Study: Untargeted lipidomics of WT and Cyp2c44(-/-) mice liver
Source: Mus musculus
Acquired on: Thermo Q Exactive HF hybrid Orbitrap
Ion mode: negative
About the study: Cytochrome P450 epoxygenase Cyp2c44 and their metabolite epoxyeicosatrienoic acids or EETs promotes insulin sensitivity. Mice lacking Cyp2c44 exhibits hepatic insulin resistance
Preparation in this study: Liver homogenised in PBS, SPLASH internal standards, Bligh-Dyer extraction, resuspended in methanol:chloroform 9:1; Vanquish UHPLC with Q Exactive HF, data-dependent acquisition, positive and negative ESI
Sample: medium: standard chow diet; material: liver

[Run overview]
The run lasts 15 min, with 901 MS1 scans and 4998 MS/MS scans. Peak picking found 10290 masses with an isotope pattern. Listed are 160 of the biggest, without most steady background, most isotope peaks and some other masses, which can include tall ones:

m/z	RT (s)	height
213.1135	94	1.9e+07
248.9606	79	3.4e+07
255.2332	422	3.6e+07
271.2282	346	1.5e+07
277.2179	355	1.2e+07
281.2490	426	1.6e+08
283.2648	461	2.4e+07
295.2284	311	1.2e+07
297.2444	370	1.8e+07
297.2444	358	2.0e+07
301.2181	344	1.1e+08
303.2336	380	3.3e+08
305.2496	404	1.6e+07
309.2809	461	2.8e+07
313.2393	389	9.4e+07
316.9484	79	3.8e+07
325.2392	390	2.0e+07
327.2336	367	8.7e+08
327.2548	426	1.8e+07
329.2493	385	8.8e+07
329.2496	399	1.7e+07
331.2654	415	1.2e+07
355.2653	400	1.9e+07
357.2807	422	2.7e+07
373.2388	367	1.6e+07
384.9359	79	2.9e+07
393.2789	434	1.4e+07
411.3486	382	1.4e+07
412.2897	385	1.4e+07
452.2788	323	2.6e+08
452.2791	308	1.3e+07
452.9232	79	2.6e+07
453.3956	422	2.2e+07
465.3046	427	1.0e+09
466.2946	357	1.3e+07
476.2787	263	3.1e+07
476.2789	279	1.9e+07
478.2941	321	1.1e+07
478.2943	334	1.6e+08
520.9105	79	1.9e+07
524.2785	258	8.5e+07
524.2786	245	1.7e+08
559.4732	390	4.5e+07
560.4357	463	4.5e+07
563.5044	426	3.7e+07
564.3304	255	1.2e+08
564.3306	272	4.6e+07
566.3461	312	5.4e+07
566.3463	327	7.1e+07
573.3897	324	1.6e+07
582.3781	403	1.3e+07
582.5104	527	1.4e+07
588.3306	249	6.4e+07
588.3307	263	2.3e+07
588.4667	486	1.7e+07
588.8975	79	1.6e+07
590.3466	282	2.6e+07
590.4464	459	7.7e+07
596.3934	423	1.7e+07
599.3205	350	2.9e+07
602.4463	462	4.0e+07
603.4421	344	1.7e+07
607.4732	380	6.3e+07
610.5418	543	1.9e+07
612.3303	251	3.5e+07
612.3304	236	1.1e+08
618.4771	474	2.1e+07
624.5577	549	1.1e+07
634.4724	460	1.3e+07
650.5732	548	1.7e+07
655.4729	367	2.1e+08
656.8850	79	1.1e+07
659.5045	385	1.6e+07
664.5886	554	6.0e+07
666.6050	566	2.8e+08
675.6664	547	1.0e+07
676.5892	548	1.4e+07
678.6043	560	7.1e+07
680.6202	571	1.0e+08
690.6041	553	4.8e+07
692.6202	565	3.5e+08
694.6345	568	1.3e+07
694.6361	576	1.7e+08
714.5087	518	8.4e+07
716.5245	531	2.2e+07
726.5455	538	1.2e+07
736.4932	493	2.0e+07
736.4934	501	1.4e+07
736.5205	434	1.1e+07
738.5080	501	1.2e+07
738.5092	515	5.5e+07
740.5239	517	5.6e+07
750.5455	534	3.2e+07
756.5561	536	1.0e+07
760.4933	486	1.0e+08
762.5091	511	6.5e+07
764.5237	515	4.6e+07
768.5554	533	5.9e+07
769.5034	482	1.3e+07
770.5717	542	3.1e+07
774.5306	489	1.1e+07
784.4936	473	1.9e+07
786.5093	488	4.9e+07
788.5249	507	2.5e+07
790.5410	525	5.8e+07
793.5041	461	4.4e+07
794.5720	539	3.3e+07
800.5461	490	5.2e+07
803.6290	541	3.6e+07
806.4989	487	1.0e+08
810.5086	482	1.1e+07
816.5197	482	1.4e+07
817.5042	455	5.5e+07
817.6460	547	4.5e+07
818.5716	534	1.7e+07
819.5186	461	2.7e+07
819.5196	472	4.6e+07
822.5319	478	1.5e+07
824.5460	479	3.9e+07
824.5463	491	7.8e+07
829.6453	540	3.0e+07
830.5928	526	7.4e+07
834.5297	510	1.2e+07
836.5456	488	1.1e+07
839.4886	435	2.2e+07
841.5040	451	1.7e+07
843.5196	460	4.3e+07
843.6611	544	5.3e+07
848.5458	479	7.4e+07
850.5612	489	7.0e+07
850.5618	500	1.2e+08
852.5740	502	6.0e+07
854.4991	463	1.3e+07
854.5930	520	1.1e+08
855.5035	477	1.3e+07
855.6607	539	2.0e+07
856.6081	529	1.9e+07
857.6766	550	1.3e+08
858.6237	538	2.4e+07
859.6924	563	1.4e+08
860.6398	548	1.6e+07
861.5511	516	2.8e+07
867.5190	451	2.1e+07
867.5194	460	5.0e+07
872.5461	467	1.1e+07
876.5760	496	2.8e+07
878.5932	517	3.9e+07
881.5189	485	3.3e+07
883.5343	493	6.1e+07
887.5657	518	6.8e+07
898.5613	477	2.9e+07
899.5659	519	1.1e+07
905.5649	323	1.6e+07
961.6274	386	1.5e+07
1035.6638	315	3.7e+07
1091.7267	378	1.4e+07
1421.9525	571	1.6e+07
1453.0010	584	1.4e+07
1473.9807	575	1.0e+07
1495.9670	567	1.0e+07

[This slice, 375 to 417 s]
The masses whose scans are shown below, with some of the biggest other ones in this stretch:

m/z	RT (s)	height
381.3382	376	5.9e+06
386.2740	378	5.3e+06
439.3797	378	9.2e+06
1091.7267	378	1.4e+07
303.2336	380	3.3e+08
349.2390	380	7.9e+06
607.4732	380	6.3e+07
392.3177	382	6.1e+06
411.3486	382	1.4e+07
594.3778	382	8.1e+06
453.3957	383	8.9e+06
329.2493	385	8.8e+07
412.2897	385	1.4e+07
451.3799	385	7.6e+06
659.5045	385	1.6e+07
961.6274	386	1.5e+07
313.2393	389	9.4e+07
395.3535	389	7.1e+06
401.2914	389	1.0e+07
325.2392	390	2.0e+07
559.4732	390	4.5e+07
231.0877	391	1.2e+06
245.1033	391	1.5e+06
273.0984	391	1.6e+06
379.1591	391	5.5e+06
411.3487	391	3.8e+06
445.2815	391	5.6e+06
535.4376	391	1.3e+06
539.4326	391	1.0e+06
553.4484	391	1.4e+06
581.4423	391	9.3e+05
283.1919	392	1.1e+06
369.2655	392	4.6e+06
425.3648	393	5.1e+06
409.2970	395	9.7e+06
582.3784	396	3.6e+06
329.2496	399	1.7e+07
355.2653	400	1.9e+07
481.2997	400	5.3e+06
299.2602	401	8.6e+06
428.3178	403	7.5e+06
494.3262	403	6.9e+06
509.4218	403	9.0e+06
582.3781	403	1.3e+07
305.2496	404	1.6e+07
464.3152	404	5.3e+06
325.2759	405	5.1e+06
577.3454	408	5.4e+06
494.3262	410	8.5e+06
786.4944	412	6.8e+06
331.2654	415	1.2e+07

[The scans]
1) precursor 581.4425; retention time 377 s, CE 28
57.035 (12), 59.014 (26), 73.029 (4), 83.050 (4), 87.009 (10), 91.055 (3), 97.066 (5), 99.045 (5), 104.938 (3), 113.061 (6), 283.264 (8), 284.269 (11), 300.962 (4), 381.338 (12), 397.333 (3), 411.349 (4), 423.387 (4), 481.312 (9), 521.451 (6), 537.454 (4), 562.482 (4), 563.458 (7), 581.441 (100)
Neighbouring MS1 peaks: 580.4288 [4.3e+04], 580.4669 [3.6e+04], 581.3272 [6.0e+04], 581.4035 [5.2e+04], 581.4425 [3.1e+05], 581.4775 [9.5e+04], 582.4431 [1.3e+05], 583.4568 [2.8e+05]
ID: Composition C34H61O7-; not identified further. Another ion of the same compound would help confirm this.
Annotated peaks: 581.441 precursor | 537.454 C33H61O5- | 411.349 C25H47O4- | 397.333 C24H45O4- | 381.338 C24H45O3- | 283.264 C18H35O2- | 113.061 C6H9O2- | 99.045 C5H7O2- | 97.066 C6H9O- | 91.055 C7H7- | 87.009 C3H3O3- | 83.050 C5H7O- | 73.029 C3H5O2- | 59.014 C2H3O2- | 57.035 C3H5O-

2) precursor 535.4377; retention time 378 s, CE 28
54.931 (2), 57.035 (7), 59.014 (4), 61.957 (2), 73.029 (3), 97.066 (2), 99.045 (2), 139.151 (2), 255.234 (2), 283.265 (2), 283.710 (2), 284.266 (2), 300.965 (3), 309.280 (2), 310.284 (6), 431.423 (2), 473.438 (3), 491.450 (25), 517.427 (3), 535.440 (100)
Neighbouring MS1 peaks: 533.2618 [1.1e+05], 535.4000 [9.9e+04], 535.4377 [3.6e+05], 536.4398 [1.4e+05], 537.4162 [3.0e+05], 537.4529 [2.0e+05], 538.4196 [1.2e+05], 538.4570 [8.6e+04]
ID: Likely formula C33H60O5 ([M-H]-, ion C33H59O5-).

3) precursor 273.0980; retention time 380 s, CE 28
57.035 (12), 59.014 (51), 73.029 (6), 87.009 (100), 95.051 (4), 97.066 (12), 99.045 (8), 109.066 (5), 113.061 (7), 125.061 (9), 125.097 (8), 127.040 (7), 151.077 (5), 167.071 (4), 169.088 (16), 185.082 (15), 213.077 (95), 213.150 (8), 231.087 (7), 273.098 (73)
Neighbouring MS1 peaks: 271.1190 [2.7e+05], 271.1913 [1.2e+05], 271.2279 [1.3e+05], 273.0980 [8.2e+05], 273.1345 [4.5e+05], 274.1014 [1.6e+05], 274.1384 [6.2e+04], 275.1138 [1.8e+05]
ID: Composition C12H17O7-; not identified further.
Annotated peaks: 273.098 precursor | 213.077 C10H13O5- | 185.082 C9H13O4- | 169.088 C9H13O3- | 167.071 C9H11O3- | 151.077 C9H11O2- | 127.040 C6H7O3- | 125.097 C8H13O- | 125.061 C7H9O2- | 113.061 C6H9O2- | 109.066 C7H9O- | 99.045 C5H7O2- | 97.066 C6H9O- | 95.051 C6H7O- | 87.009 C3H3O3- | 73.029 C3H5O2- | 59.014 C2H3O2- | 57.035 C3H5O-

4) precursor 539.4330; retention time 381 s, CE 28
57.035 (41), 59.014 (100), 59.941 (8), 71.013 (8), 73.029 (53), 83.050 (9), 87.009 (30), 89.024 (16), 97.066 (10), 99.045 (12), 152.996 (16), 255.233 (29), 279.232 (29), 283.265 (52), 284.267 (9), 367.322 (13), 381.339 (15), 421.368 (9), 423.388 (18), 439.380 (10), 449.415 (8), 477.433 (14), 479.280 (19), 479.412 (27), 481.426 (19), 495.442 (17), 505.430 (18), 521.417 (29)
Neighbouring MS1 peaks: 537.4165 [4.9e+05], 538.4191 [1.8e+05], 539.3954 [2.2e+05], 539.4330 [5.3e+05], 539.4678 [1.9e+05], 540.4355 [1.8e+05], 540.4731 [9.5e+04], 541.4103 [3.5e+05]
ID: Composition C32H59O6-; not identified further.
Annotated peaks: 495.442 C31H59O4- | 481.426 C30H57O4- | 479.412 C30H55O4- | 477.433 C31H57O3- | 439.380 C27H51O4- | 421.368 C27H49O3- | 381.339 C24H45O3- | 367.322 C23H43O3- | 283.265 C18H35O2- | 279.232 C18H31O2- | 255.233 C16H31O2- | 99.045 C5H7O2- | 97.066 C6H9O- | 89.024 C3H5O3- | 87.009 C3H3O3- | 83.050 C5H7O- | 73.029 C3H5O2- | 59.014 C2H3O2- | 57.035 C3H5O-

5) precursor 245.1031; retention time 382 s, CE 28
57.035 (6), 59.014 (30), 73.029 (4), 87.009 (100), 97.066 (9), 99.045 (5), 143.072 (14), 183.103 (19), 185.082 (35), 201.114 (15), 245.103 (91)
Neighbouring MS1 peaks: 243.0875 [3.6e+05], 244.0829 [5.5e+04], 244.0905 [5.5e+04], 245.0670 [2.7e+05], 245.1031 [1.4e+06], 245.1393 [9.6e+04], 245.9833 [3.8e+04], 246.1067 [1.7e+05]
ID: Composition C11H17O6-; not identified further.
Annotated peaks: 245.103 precursor | 201.114 C10H17O4- | 185.082 C9H13O4- | 183.103 C10H15O3- | 143.072 C7H11O3- | 99.045 C5H7O2- | 97.066 C6H9O- | 87.009 C3H3O3- | 73.029 C3H5O2- | 59.014 C2H3O2- | 57.035 C3H5O-

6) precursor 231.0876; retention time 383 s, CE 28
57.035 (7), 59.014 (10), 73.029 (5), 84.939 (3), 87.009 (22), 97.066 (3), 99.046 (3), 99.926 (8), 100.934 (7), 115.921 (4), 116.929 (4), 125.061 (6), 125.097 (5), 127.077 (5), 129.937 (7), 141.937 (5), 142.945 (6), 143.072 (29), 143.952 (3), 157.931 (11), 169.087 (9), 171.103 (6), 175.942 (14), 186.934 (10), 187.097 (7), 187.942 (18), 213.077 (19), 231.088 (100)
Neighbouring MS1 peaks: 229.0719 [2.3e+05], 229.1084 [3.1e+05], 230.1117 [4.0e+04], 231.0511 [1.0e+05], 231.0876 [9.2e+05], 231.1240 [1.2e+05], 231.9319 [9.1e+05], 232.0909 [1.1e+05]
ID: Composition C10H15O6-; not identified further.
Annotated peaks: 231.088 precursor | 213.077 C10H13O5- | 187.097 C9H15O4- | 169.087 C9H13O3- | 143.072 C7H11O3- | 127.077 C7H11O2- | 125.097 C8H13O- | 125.061 C7H9O2- | 99.046 C5H7O2- | 97.066 C6H9O- | 87.009 C3H3O3- | 73.029 C3H5O2- | 59.014 C2H3O2- | 57.035 C3H5O-

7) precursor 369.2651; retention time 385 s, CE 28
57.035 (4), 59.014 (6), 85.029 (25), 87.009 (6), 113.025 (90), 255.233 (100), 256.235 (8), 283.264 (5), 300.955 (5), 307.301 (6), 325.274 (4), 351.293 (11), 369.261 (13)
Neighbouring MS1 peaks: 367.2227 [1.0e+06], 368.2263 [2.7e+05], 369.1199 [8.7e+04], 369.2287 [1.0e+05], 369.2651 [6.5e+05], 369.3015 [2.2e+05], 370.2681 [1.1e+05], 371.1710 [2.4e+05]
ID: Composition C21H37O5-; not identified further. Likely class: Fatty Acyls.
Annotated peaks: 325.274 C20H37O3- | 283.264 C18H35O2- | 255.233 C16H31O2- | 113.025 C5H5O3- | 87.009 C3H3O3- | 85.029 C4H5O2- | 59.014 C2H3O2- | 57.035 C3H5O-

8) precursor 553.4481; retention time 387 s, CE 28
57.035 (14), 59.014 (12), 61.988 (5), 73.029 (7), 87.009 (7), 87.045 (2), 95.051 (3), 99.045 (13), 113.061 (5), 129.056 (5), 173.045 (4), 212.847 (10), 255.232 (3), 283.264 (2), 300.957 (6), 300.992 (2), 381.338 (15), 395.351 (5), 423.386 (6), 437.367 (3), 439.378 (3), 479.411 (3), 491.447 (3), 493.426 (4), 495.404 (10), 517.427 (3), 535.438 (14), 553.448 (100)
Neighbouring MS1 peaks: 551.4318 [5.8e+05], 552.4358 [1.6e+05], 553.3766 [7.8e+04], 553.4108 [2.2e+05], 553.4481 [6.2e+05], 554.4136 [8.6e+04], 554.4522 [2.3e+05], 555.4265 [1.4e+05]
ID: Composition C33H61O6-; not identified further.
Annotated peaks: 553.448 precursor | 535.438 C33H59O5- | 517.427 C33H57O4- | 493.426 C31H57O4- | 491.447 C32H59O3- | 479.411 C30H55O4- | 439.378 C27H51O4- | 423.386 C27H51O3- | 381.338 C24H45O3- | 283.264 C18H35O2- | 255.232 C16H31O2- | 173.045 C7H9O5- | 129.056 C6H9O3- | 113.061 C6H9O2- | 99.045 C5H7O2- | 95.051 C6H7O- | 87.045 C4H7O2- | 87.009 C3H3O3- | 59.014 C2H3O2- | 57.035 C3H5O-

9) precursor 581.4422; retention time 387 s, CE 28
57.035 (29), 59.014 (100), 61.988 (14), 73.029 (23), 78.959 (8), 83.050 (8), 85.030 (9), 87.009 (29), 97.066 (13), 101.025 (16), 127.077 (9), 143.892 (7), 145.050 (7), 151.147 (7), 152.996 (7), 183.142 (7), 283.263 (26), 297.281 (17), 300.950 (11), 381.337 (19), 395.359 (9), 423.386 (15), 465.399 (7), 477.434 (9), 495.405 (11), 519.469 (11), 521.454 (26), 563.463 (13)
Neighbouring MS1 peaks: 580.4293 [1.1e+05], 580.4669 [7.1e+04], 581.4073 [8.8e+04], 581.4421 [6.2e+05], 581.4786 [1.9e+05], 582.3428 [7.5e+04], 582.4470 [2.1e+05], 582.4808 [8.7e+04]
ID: Comes out with scan 2, and together they fit one molecule, C33H60O5, as [M-H]- there and [M+HCOO]- here. The ion is then C34H61O7-.
Annotated peaks: 495.405 C30H55O5- | 477.434 C31H57O3- | 423.386 C27H51O3- | 381.337 C24H45O3- | 297.281 C19H37O2- | 145.050 C6H9O4- | 127.077 C7H11O2- | 101.025 C4H5O3- | 97.066 C6H9O- | 87.009 C3H3O3- | 85.030 C4H5O2- | 83.050 C5H7O- | 73.029 C3H5O2- | 59.014 C2H3O2- | 57.035 C3H5O-

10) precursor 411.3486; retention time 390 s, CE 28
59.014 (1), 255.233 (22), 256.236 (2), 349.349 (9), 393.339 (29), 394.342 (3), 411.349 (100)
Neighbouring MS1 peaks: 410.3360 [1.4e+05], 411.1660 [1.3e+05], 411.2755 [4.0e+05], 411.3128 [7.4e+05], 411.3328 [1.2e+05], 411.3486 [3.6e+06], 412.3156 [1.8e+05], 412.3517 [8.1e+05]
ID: Composition C25H47O4-; not identified further.
Annotated peaks: 411.349 precursor | 393.339 C25H45O3- | 349.349 C24H45O- | 255.233 C16H31O2- | 59.014 C2H3O2-

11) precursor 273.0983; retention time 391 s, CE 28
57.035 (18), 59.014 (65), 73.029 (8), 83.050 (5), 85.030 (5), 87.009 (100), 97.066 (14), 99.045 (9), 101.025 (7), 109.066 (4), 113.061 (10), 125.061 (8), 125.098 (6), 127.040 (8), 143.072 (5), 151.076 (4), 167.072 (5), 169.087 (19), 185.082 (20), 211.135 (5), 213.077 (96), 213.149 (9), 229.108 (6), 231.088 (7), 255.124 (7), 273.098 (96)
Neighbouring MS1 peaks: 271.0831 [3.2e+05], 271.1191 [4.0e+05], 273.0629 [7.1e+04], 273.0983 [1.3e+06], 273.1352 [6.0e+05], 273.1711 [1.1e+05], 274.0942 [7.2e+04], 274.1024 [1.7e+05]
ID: Composition C12H17O7-; not identified further.
Annotated peaks: 273.098 precursor | 231.088 C10H15O6- | 229.108 C11H17O5- | 213.077 C10H13O5- | 185.082 C9H13O4- | 169.087 C9H13O3- | 167.072 C9H11O3- | 151.076 C9H11O2- | 143.072 C7H11O3- | 127.040 C6H7O3- | 125.098 C8H13O- | 125.061 C7H9O2- | 113.061 C6H9O2- | 109.066 C7H9O- | 101.025 C4H5O3- | 99.045 C5H7O2- | 97.066 C6H9O- | 87.009 C3H3O3- | 85.030 C4H5O2- | 83.050 C5H7O- | 73.029 C3H5O2- | 59.014 C2H3O2- | 57.035 C3H5O-

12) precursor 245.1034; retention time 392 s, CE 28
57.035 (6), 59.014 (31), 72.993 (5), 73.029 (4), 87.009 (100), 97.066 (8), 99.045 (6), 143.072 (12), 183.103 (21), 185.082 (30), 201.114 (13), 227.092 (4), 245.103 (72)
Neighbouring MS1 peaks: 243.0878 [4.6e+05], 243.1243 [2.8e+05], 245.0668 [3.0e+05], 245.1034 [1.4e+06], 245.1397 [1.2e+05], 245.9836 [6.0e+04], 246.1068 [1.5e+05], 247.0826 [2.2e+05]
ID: Composition C11H17O6-; not identified further.
Annotated peaks: 245.103 precursor | 227.092 C11H15O5- | 201.114 C10H17O4- | 185.082 C9H13O4- | 183.103 C10H15O3- | 143.072 C7H11O3- | 99.045 C5H7O2- | 97.066 C6H9O- | 87.009 C3H3O3- | 73.029 C3H5O2- | 72.993 C2HO3- | 59.014 C2H3O2- | 57.035 C3H5O-

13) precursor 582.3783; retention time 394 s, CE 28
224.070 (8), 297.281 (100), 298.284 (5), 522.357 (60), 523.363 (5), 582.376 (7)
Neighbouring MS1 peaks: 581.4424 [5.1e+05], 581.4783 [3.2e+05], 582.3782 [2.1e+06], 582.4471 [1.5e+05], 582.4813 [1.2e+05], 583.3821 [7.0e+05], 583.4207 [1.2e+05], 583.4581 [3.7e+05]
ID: Fragments are those of a lysophosphatidylcholine. Mass fits LPC 19:0, C27H56NO7P, as [M+HCOO]-.
Annotated peaks: 582.376 precursor | 522.357 C26H53NO7P- | 297.281 C19H37O2- | 224.070 C7H15NO5P-

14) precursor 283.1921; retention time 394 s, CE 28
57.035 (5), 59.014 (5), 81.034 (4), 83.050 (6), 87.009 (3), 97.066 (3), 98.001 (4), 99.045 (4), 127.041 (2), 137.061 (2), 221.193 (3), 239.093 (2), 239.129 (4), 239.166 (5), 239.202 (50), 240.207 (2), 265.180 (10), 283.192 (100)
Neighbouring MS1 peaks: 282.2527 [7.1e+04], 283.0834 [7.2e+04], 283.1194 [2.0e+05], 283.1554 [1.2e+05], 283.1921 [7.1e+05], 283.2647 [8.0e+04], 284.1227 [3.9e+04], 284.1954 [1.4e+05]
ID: Likely formula C16H28O4 ([M-H]-, ion C16H27O4-).
Annotated peaks: 283.192 precursor | 239.202 C15H27O2- | 239.166 C14H23O3- | 239.129 C13H19O4- | 137.061 C8H9O2- | 127.041 C6H7O3- | 99.045 C5H7O2- | 97.066 C6H9O- | 87.009 C3H3O3- | 83.050 C5H7O- | 81.034 C5H5O- | 59.014 C2H3O2- | 57.035 C3H5O-

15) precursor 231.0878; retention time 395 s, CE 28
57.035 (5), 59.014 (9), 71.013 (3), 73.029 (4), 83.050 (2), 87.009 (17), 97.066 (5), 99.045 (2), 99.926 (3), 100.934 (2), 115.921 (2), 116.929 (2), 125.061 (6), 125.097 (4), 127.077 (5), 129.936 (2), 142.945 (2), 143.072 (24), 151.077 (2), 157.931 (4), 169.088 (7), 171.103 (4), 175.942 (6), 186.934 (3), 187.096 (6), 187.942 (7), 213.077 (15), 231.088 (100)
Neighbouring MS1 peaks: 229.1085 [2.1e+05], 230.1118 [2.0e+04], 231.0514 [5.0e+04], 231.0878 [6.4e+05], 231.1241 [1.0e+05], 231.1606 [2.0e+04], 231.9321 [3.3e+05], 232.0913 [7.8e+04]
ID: Composition C10H15O6-; not identified further.
Annotated peaks: 231.088 precursor | 213.077 C10H13O5- | 169.088 C9H13O3- | 151.077 C9H11O2- | 143.072 C7H11O3- | 127.077 C7H11O2- | 125.097 C8H13O- | 125.061 C7H9O2- | 99.045 C5H7O2- | 97.066 C6H9O- | 87.009 C3H3O3- | 83.050 C5H7O- | 73.029 C3H5O2- | 71.013 C3H3O2- | 59.014 C2H3O2- | 57.035 C3H5O-

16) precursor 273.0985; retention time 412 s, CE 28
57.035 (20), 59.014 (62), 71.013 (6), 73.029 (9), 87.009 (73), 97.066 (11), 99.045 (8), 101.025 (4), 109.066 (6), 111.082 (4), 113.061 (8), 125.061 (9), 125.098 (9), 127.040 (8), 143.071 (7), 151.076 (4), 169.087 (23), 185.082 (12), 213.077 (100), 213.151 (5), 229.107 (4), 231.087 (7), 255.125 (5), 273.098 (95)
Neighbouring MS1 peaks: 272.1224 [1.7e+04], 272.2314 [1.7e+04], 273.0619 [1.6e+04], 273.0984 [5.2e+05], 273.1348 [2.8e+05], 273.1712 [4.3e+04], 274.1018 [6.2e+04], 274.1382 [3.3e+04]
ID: Composition C12H17O7-; not identified further.
Annotated peaks: 273.098 precursor | 231.087 C10H15O6- | 213.077 C10H13O5- | 185.082 C9H13O4- | 169.087 C9H13O3- | 151.076 C9H11O2- | 143.071 C7H11O3- | 127.040 C6H7O3- | 125.098 C8H13O- | 125.061 C7H9O2- | 113.061 C6H9O2- | 111.082 C7H11O- | 109.066 C7H9O- | 101.025 C4H5O3- | 99.045 C5H7O2- | 97.066 C6H9O- | 87.009 C3H3O3- | 73.029 C3H5O2- | 71.013 C3H3O2- | 59.014 C2H3O2- | 57.035 C3H5O-

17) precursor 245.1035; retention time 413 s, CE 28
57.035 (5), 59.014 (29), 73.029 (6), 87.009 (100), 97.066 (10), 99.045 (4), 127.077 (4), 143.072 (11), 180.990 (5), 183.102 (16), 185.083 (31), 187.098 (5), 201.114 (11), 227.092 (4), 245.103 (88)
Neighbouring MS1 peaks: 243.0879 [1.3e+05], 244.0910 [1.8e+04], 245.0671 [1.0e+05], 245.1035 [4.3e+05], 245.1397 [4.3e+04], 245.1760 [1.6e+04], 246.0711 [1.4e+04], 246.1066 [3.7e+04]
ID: Composition C11H17O6-; not identified further.
Annotated peaks: 245.103 precursor | 227.092 C11H15O5- | 201.114 C10H17O4- | 187.098 C9H15O4- | 185.083 C9H13O4- | 183.102 C10H15O3- | 143.072 C7H11O3- | 127.077 C7H11O2- | 99.045 C5H7O2- | 97.066 C6H9O- | 87.009 C3H3O3- | 73.029 C3H5O2- | 59.014 C2H3O2- | 57.035 C3H5O-

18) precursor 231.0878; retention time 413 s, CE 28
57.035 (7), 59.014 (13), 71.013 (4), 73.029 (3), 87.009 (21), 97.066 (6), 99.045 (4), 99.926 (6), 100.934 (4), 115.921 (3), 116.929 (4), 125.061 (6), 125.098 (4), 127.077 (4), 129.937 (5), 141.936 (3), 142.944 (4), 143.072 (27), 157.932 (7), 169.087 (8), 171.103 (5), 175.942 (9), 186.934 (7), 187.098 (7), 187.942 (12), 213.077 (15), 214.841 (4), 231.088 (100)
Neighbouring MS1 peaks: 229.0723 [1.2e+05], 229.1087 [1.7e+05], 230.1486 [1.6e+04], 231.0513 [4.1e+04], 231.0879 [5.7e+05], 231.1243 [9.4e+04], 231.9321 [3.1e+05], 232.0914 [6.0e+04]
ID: Composition C10H15O6-; not identified further.
Annotated peaks: 231.088 precursor | 213.077 C10H13O5- | 187.098 C9H15O4- | 169.087 C9H13O3- | 143.072 C7H11O3- | 127.077 C7H11O2- | 125.098 C8H13O- | 125.061 C7H9O2- | 99.045 C5H7O2- | 97.066 C6H9O- | 87.009 C3H3O3- | 73.029 C3H5O2- | 71.013 C3H3O2- | 59.014 C2H3O2- | 57.035 C3H5O-

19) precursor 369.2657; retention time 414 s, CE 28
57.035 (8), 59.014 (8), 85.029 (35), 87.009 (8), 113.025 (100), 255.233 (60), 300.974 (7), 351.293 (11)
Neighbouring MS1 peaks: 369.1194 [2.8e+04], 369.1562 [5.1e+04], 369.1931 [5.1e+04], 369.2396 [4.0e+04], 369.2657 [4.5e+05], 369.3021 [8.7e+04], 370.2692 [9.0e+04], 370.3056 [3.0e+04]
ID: Composition C21H37O5-; not identified further. Likely class: Fatty Acyls.
Annotated peaks: 255.233 C16H31O2- | 113.025 C5H5O3- | 87.009 C3H3O3- | 85.029 C4H5O2- | 59.014 C2H3O2- | 57.035 C3H5O-

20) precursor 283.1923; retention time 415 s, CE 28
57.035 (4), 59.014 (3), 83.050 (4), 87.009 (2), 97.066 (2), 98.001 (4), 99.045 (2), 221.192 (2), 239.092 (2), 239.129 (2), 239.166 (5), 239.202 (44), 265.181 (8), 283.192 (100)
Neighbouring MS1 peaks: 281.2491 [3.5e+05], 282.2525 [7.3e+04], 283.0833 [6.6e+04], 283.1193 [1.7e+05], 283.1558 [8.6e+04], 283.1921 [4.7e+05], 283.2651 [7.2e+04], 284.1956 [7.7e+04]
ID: Likely formula C16H28O4 ([M-H]-, ion C16H27O4-).
Annotated peaks: 283.192 precursor | 265.181 C16H25O3- | 239.202 C15H27O2- | 239.166 C14H23O3- | 239.129 C13H19O4- | 221.192 C15H25O- | 99.045 C5H7O2- | 97.066 C6H9O- | 87.009 C3H3O3- | 83.050 C5H7O- | 59.014 C2H3O2- | 57.035 C3H5O-

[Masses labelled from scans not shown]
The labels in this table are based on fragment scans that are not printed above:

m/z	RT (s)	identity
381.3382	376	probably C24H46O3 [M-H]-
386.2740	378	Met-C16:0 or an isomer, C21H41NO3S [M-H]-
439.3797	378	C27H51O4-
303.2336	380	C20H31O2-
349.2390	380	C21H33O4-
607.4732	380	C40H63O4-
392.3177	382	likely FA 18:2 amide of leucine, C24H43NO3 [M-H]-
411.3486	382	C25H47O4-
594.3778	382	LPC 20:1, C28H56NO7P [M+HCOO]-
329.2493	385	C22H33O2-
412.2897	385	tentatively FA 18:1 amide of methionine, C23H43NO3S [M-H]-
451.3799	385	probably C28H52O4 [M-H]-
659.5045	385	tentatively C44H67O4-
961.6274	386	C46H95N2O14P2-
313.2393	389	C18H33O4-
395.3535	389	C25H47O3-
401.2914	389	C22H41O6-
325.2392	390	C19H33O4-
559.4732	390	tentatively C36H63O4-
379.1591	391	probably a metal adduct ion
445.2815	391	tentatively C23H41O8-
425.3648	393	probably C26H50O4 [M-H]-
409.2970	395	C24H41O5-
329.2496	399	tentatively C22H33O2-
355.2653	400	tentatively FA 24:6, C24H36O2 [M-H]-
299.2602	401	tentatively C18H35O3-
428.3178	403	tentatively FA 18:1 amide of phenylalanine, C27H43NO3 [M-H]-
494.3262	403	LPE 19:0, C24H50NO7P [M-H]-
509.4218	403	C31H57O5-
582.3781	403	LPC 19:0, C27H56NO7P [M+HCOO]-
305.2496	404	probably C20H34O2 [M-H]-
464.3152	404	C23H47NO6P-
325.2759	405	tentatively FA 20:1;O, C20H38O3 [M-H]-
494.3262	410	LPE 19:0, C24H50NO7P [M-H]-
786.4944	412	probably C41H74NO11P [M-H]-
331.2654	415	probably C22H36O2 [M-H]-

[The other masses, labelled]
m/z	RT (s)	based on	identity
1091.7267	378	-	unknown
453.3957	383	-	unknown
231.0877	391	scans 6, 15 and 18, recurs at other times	C10H15O6- (perhaps background, or a peak's tail)
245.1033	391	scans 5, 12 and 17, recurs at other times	C11H17O6- (perhaps background, or a peak's tail)
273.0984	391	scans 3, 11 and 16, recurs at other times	C12H17O7- (perhaps background, or a peak's tail)
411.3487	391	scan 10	C25H47O4-
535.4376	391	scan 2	probably C33H60O5 [M-H]-
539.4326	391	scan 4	C32H59O6-
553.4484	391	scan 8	C33H61O6-
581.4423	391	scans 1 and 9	probably C34H61O7-
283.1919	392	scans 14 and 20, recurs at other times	probably C16H28O4 [M-H]- (perhaps background, or a peak's tail)
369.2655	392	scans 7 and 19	C21H37O5-
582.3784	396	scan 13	LPC 19:0, C27H56NO7P [M+HCOO]-
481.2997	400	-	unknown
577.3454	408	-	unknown